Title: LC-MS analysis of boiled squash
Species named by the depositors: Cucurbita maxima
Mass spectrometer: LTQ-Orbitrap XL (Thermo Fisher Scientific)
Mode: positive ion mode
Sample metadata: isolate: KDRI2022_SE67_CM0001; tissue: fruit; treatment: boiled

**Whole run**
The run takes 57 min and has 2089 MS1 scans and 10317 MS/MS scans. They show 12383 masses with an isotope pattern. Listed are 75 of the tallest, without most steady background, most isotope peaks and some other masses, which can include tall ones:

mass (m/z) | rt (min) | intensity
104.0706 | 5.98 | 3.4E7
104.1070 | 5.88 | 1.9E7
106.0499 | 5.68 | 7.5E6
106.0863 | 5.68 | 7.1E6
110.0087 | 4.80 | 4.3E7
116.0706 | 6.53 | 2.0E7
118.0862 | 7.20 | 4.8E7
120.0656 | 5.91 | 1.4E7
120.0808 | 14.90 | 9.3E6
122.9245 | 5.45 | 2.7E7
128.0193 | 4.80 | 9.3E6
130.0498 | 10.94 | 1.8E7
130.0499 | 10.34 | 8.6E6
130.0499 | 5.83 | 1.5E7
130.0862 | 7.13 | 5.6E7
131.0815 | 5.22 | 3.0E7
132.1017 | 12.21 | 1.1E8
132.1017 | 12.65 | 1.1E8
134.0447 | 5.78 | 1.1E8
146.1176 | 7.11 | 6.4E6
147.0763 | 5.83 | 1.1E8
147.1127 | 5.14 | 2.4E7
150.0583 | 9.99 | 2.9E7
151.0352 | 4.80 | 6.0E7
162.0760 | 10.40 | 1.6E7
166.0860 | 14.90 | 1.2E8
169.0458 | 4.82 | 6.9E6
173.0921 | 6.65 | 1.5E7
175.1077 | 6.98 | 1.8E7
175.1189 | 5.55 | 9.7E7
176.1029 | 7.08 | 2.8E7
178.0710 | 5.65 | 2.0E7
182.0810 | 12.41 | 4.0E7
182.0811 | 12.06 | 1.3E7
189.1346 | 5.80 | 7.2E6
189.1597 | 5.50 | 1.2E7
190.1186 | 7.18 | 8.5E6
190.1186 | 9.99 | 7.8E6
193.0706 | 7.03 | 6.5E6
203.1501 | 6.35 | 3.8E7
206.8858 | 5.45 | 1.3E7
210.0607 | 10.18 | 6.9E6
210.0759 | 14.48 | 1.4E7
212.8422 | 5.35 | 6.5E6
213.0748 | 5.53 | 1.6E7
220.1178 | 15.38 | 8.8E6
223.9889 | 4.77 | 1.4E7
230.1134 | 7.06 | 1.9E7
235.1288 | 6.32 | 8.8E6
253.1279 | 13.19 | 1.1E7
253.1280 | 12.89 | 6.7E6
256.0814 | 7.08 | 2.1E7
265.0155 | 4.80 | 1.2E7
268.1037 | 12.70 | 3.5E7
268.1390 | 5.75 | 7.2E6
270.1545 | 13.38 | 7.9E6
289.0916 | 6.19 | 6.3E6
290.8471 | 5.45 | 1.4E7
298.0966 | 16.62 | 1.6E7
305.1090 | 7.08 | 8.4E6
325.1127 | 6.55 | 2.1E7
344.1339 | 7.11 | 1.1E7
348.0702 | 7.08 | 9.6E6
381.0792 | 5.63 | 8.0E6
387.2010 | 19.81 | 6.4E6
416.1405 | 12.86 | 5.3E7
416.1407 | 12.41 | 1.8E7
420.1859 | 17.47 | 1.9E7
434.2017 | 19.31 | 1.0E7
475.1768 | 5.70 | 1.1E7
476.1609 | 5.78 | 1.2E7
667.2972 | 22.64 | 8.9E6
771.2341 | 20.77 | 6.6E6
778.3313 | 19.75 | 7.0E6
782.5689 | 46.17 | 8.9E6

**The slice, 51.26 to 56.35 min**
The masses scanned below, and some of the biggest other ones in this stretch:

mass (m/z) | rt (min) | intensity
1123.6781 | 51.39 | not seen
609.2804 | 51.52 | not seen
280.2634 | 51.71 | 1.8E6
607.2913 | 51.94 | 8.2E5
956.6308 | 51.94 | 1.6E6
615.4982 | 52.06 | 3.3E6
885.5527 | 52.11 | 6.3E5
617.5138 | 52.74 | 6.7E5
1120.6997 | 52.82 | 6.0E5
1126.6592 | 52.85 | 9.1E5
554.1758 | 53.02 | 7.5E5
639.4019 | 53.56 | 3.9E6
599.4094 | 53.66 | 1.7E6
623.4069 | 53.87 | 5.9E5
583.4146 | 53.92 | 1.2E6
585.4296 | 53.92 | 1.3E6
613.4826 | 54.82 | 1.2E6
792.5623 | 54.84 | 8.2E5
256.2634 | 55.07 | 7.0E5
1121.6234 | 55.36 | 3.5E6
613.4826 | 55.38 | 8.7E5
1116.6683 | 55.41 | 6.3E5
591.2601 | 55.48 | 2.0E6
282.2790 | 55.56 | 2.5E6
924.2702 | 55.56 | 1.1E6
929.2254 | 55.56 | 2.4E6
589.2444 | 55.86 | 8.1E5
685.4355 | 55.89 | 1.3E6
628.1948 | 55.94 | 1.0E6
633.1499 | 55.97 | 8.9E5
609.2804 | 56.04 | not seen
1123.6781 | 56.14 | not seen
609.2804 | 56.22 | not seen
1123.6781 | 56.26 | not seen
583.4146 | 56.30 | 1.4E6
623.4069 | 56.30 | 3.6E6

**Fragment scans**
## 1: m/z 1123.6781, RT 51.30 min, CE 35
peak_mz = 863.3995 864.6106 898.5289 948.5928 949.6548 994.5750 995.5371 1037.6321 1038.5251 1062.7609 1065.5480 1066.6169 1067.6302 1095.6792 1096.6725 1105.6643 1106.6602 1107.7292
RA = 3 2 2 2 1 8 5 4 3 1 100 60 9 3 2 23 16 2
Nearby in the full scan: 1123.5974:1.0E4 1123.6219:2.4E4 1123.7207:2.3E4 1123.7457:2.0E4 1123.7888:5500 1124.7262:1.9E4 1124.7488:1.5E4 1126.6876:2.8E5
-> Tentative composition C60H92N8NaO11+. A better scan would help confirm this. Much of the strong signal is not assigned to this ion.

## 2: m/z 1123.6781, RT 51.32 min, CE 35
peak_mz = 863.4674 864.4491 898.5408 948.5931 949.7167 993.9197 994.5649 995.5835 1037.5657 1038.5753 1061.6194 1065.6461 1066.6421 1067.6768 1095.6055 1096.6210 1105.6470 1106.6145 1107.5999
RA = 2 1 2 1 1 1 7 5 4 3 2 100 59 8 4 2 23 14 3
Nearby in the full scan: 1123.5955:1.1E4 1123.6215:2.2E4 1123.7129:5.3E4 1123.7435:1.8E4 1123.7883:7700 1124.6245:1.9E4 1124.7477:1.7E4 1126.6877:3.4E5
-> Tentative composition C60H92N8NaO11+.

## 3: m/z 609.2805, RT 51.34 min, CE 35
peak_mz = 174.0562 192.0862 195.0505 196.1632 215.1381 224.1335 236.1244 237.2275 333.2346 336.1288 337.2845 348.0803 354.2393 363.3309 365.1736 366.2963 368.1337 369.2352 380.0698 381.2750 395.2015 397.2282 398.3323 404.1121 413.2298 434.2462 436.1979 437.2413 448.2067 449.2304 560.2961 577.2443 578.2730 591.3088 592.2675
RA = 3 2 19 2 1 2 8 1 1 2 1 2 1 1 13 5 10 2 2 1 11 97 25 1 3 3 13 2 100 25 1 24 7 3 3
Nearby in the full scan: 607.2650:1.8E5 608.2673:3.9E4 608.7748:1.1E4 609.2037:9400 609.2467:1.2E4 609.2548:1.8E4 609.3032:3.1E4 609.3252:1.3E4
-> [M+H]+ of C33H40N2O9; best candidate, uncertain: Reserpine, COC(=O)C1C2CC3c4[nH]c5cc(OC)ccc5c4CCN3CC2CC(OC(=O)c2cc(OC)c(OC)c(OC)c2)C1OC. A better scan would help confirm this. Estimated probability 0.52.
Ranked candidates for C33H40N2O9 [M+H]+: 52% Reserpine, COC(=O)C1C2CC3c4[nH]c5cc(OC)ccc5c4CCN3CC2CC(OC(=O)c2cc(OC)c(OC)c(OC)c2)C1OC; 15% Methoserpidine, COC(=O)C1C2CC3c4[nH]c5ccc(OC)cc5c4CCN3CC2CC(OC(=O)c2cc(OC)c(OC)c(OC)c2)C1OC; 33% none of these
Fragment ions: 195.0505 = C6H11O7+; 368.1337 = C17H22NO8+; 397.2282 = C27H29N2O+; 436.1979 = C22H30NO8+ loss of C11H11NO

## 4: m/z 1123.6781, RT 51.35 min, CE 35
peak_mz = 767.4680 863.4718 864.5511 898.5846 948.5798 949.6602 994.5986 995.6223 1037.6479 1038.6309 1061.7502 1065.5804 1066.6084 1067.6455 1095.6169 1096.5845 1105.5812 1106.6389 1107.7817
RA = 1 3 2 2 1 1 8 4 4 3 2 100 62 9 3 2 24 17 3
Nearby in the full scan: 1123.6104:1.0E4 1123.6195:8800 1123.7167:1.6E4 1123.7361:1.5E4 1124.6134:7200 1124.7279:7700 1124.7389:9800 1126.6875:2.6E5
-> Tentative composition C60H92N8NaO11+. A better scan would help confirm this. Much of the strong signal is not assigned to this ion.

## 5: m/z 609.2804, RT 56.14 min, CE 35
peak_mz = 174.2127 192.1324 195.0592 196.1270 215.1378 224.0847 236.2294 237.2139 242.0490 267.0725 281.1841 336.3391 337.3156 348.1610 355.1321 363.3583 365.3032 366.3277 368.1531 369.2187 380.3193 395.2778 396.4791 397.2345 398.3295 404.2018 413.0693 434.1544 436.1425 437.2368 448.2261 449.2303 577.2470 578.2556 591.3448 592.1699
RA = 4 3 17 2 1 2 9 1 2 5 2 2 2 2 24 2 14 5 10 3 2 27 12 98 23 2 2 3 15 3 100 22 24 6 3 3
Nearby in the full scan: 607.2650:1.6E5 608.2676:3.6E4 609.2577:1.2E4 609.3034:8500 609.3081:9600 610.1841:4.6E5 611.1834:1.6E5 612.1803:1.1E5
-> [M+H]+ of C33H40N2O9; best candidate, uncertain: Reserpine, COC(=O)C1C2CC3c4[nH]c5cc(OC)ccc5c4CCN3CC2CC(OC(=O)c2cc(OC)c(OC)c(OC)c2)C1OC. A better scan would help confirm this. Estimated probability 0.55.
Ranked candidates for C33H40N2O9 [M+H]+: 55% Reserpine, COC(=O)C1C2CC3c4[nH]c5cc(OC)ccc5c4CCN3CC2CC(OC(=O)c2cc(OC)c(OC)c(OC)c2)C1OC; 5% Methoserpidine, COC(=O)C1C2CC3c4[nH]c5ccc(OC)cc5c4CCN3CC2CC(OC(=O)c2cc(OC)c(OC)c(OC)c2)C1OC; 40% none of these
Fragment ions: 267.0725 = C9H15O9+; 436.1425 = C24H22NO7+ loss of C9H19NO2; 448.2261 = C31H30NO2+

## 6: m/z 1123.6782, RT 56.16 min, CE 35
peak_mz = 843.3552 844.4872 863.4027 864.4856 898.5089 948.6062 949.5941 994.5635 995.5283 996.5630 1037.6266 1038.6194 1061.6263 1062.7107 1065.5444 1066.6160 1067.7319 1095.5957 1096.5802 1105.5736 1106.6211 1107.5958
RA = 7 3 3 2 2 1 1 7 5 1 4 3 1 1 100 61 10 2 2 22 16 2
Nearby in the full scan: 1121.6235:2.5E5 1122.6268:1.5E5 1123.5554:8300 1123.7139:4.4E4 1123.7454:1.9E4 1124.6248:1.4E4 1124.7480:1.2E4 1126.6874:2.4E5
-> Tentative composition C60H92N8NaO11+. A better scan would help confirm this. Much of the strong signal is not assigned to this ion.

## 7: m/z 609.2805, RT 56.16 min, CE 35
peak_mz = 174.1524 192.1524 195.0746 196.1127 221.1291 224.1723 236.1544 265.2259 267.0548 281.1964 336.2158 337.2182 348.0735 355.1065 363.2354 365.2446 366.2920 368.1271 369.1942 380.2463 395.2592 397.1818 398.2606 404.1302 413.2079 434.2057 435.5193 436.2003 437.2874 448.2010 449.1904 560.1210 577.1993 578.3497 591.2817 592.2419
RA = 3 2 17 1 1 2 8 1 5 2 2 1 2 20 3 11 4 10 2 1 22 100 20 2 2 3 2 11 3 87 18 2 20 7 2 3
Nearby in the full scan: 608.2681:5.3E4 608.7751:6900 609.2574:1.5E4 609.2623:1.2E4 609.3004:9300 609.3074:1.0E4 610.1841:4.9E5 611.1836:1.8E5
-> [M+H]+ of C33H40N2O9; best candidate, uncertain: Reserpine, COC(=O)C1C2CC3c4[nH]c5cc(OC)ccc5c4CCN3CC2CC(OC(=O)c2cc(OC)c(OC)c(OC)c2)C1OC. A better scan would help confirm this. Estimated probability 0.57.
Ranked candidates for C33H40N2O9 [M+H]+: 57% Reserpine, COC(=O)C1C2CC3c4[nH]c5cc(OC)ccc5c4CCN3CC2CC(OC(=O)c2cc(OC)c(OC)c(OC)c2)C1OC; 5% Methoserpidine, COC(=O)C1C2CC3c4[nH]c5ccc(OC)cc5c4CCN3CC2CC(OC(=O)c2cc(OC)c(OC)c(OC)c2)C1OC; 38% none of these
Fragment ions: 395.2592 = C26H35O3+; 449.1904 = C22H29N2O8+ loss of C11H12O

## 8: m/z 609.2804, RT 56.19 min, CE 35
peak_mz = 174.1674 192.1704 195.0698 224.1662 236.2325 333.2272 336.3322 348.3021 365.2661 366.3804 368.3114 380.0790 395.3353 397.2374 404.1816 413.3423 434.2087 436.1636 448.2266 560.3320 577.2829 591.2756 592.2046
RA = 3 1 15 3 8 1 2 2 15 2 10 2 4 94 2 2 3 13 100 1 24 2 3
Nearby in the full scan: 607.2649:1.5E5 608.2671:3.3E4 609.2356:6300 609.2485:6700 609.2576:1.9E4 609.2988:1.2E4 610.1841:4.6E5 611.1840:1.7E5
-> [M+H]+ of C33H40N2O9; best candidate, uncertain: Reserpine, COC(=O)C1C2CC3c4[nH]c5cc(OC)ccc5c4CCN3CC2CC(OC(=O)c2cc(OC)c(OC)c(OC)c2)C1OC. A better scan would help confirm this. Estimated probability 0.55.
Ranked candidates for C33H40N2O9 [M+H]+: 55% Reserpine, COC(=O)C1C2CC3c4[nH]c5cc(OC)ccc5c4CCN3CC2CC(OC(=O)c2cc(OC)c(OC)c(OC)c2)C1OC; 5% Methoserpidine, COC(=O)C1C2CC3c4[nH]c5ccc(OC)cc5c4CCN3CC2CC(OC(=O)c2cc(OC)c(OC)c(OC)c2)C1OC; 40% none of these
Fragment ions: 397.2374 = C25H33O4+; 448.2266 = C31H30NO2+

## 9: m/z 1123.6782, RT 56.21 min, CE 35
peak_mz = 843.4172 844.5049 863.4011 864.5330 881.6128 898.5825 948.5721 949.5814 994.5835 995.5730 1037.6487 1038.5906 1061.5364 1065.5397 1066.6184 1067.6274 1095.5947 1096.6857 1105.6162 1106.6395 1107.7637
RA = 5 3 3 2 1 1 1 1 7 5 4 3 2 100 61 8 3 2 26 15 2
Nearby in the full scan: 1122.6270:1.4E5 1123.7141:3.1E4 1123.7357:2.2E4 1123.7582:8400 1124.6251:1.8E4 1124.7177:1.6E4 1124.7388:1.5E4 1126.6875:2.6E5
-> Tentative composition C60H92N8NaO11+. A better scan would help confirm this. Much of the strong signal is not assigned to this ion.

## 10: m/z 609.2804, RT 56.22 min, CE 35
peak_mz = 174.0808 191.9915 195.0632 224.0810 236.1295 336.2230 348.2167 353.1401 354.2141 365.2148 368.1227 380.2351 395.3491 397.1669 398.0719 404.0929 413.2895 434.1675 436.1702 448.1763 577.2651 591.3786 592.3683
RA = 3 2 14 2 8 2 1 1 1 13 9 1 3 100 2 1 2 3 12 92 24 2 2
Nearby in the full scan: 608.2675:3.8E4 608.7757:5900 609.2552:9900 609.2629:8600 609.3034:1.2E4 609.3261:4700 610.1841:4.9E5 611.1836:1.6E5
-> Likely Reserpine, COC(=O)C1C2CC3c4[nH]c5cc(OC)ccc5c4CCN3CC2CC(OC(=O)c2cc(OC)c(OC)c(OC)c2)C1OC or a close isomer (C33H40N2O9, [M+H]+). A better scan would help confirm this. Estimated probability 0.76.
Ranked candidates for C33H40N2O9 [M+H]+: 40% Reserpine, COC(=O)C1C2CC3c4[nH]c5cc(OC)ccc5c4CCN3CC2CC(OC(=O)c2cc(OC)c(OC)c(OC)c2)C1OC; 15% Methoserpidine, COC(=O)C1C2CC3c4[nH]c5ccc(OC)cc5c4CCN3CC2CC(OC(=O)c2cc(OC)c(OC)c(OC)c2)C1OC; 3% COC(=O)C1=C(OC)C(OC(=O)c2cc(OC)c(OC)c(OC)c2)CC2CN3CCC4c5ccc(OC)cc5NC4C3CC12; 42% none of these
Fragment ions: 236.1295 = C13H18NO3+; 365.2148 = C17H33O8+; 397.1669 = C23H25O6+; 448.1763 = C26H26NO6+ loss of C7H15NO3

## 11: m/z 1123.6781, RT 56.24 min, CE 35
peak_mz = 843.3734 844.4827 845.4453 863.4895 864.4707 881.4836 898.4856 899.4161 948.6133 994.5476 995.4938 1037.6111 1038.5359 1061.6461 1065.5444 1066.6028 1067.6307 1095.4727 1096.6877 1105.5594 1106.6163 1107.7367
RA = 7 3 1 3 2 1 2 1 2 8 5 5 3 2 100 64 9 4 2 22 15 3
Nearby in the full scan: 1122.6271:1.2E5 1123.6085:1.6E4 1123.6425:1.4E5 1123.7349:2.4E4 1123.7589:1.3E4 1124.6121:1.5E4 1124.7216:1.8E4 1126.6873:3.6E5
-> Tentative composition C60H92N8NaO11+. A better scan would help confirm this. Much of the strong signal is not assigned to this ion.

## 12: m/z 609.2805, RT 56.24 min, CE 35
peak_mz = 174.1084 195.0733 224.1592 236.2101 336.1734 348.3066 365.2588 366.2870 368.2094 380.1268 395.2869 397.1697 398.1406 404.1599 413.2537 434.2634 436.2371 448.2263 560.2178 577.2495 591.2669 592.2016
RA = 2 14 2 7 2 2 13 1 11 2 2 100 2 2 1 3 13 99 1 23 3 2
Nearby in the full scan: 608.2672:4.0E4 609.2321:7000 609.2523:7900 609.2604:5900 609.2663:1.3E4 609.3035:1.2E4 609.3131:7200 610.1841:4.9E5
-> Likely Reserpine, COC(=O)C1C2CC3c4[nH]c5cc(OC)ccc5c4CCN3CC2CC(OC(=O)c2cc(OC)c(OC)c(OC)c2)C1OC or a close isomer (C33H40N2O9, [M+H]+). A better scan would help confirm this. Estimated probability 0.78.
Ranked candidates for C33H40N2O9 [M+H]+: 40% Reserpine, COC(=O)C1C2CC3c4[nH]c5cc(OC)ccc5c4CCN3CC2CC(OC(=O)c2cc(OC)c(OC)c(OC)c2)C1OC; 15% Methoserpidine, COC(=O)C1C2CC3c4[nH]c5ccc(OC)cc5c4CCN3CC2CC(OC(=O)c2cc(OC)c(OC)c(OC)c2)C1OC; 3% COC(=O)C1=C(OC)C(OC(=O)c2cc(OC)c(OC)c(OC)c2)CC2CN3CCC4c5ccc(OC)cc5NC4C3CC12; 42% none of these
Fragment ions: 365.2588 = C24H33N2O+; 448.2263 = C31H30NO2+; 577.2495 = C32H37N2O8+ loss of CH4O

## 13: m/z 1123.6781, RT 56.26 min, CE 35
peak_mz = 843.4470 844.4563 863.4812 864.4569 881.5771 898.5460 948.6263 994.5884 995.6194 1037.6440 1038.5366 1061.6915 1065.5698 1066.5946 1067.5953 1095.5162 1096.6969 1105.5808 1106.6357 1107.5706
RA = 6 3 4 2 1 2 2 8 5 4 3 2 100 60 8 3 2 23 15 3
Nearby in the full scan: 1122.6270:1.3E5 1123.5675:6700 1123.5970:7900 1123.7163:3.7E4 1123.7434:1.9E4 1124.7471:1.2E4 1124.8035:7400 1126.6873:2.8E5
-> Tentative composition C60H92N8NaO11+. A better scan would help confirm this. Much of the strong signal is not assigned to this ion.

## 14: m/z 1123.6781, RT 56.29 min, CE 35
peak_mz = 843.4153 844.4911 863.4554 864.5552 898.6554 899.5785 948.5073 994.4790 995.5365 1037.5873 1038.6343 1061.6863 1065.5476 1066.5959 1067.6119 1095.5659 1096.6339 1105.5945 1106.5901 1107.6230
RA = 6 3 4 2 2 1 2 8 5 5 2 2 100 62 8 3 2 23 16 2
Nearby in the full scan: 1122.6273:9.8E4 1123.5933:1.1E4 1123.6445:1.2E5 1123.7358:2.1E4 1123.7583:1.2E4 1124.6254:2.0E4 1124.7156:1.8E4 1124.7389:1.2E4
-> Tentative composition C60H92N8NaO11+. A better scan would help confirm this. Much of the strong signal is not assigned to this ion.

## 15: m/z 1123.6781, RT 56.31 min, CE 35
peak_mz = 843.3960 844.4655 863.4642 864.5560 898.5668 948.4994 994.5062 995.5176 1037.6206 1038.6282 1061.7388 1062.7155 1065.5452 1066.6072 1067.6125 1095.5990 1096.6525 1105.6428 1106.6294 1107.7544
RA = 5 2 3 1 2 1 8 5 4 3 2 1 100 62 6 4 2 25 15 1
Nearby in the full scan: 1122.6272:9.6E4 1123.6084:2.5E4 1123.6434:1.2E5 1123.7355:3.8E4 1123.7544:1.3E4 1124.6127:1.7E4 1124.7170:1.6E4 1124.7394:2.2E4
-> Tentative composition C60H92N8NaO11+. A better scan would help confirm this.

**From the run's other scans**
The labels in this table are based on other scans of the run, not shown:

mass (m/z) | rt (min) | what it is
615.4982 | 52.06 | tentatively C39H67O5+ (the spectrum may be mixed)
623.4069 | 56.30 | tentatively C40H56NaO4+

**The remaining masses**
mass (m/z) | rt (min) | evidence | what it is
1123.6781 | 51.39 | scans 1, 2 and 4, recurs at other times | tentatively C60H92N8NaO11+ (the spectrum may be mixed) (not in the survey scan, so doubtful) (perhaps background, or a peak's tail)
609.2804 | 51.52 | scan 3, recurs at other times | tentatively Reserpine, C33H40N2O9 [M+H]+, often an added standard (not in the survey scan, so doubtful) (perhaps background, or a peak's tail)
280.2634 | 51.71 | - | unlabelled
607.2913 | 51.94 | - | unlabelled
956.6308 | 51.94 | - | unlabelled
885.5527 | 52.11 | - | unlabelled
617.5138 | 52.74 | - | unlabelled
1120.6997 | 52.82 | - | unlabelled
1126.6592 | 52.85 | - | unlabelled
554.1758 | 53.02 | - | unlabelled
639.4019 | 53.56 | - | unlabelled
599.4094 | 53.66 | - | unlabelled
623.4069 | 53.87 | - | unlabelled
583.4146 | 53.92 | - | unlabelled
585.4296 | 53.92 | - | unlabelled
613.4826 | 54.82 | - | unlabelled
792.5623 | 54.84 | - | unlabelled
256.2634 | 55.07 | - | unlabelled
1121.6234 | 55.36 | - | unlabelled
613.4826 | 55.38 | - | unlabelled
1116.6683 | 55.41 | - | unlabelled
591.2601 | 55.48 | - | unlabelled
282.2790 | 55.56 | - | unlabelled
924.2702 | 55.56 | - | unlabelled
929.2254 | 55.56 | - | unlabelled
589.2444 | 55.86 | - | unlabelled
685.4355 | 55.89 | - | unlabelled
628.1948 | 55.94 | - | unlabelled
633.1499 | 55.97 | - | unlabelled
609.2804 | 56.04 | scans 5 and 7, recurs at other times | tentatively Reserpine, C33H40N2O9 [M+H]+, often an added standard (not in the survey scan, so doubtful) (perhaps background, or a peak's tail)
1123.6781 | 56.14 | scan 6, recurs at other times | tentatively C60H92N8NaO11+ (the spectrum may be mixed) (not in the survey scan, so doubtful) (perhaps background, or a peak's tail)
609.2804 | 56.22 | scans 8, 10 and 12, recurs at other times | likely Reserpine or an isomer, C33H40N2O9 [M+H]+, often an added standard (not in the survey scan, so doubtful) (perhaps background, or a peak's tail)
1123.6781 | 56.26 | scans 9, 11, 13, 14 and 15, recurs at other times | tentatively C60H92N8NaO11+ (the spectrum may be mixed) (not in the survey scan, so doubtful) (perhaps background, or a peak's tail)
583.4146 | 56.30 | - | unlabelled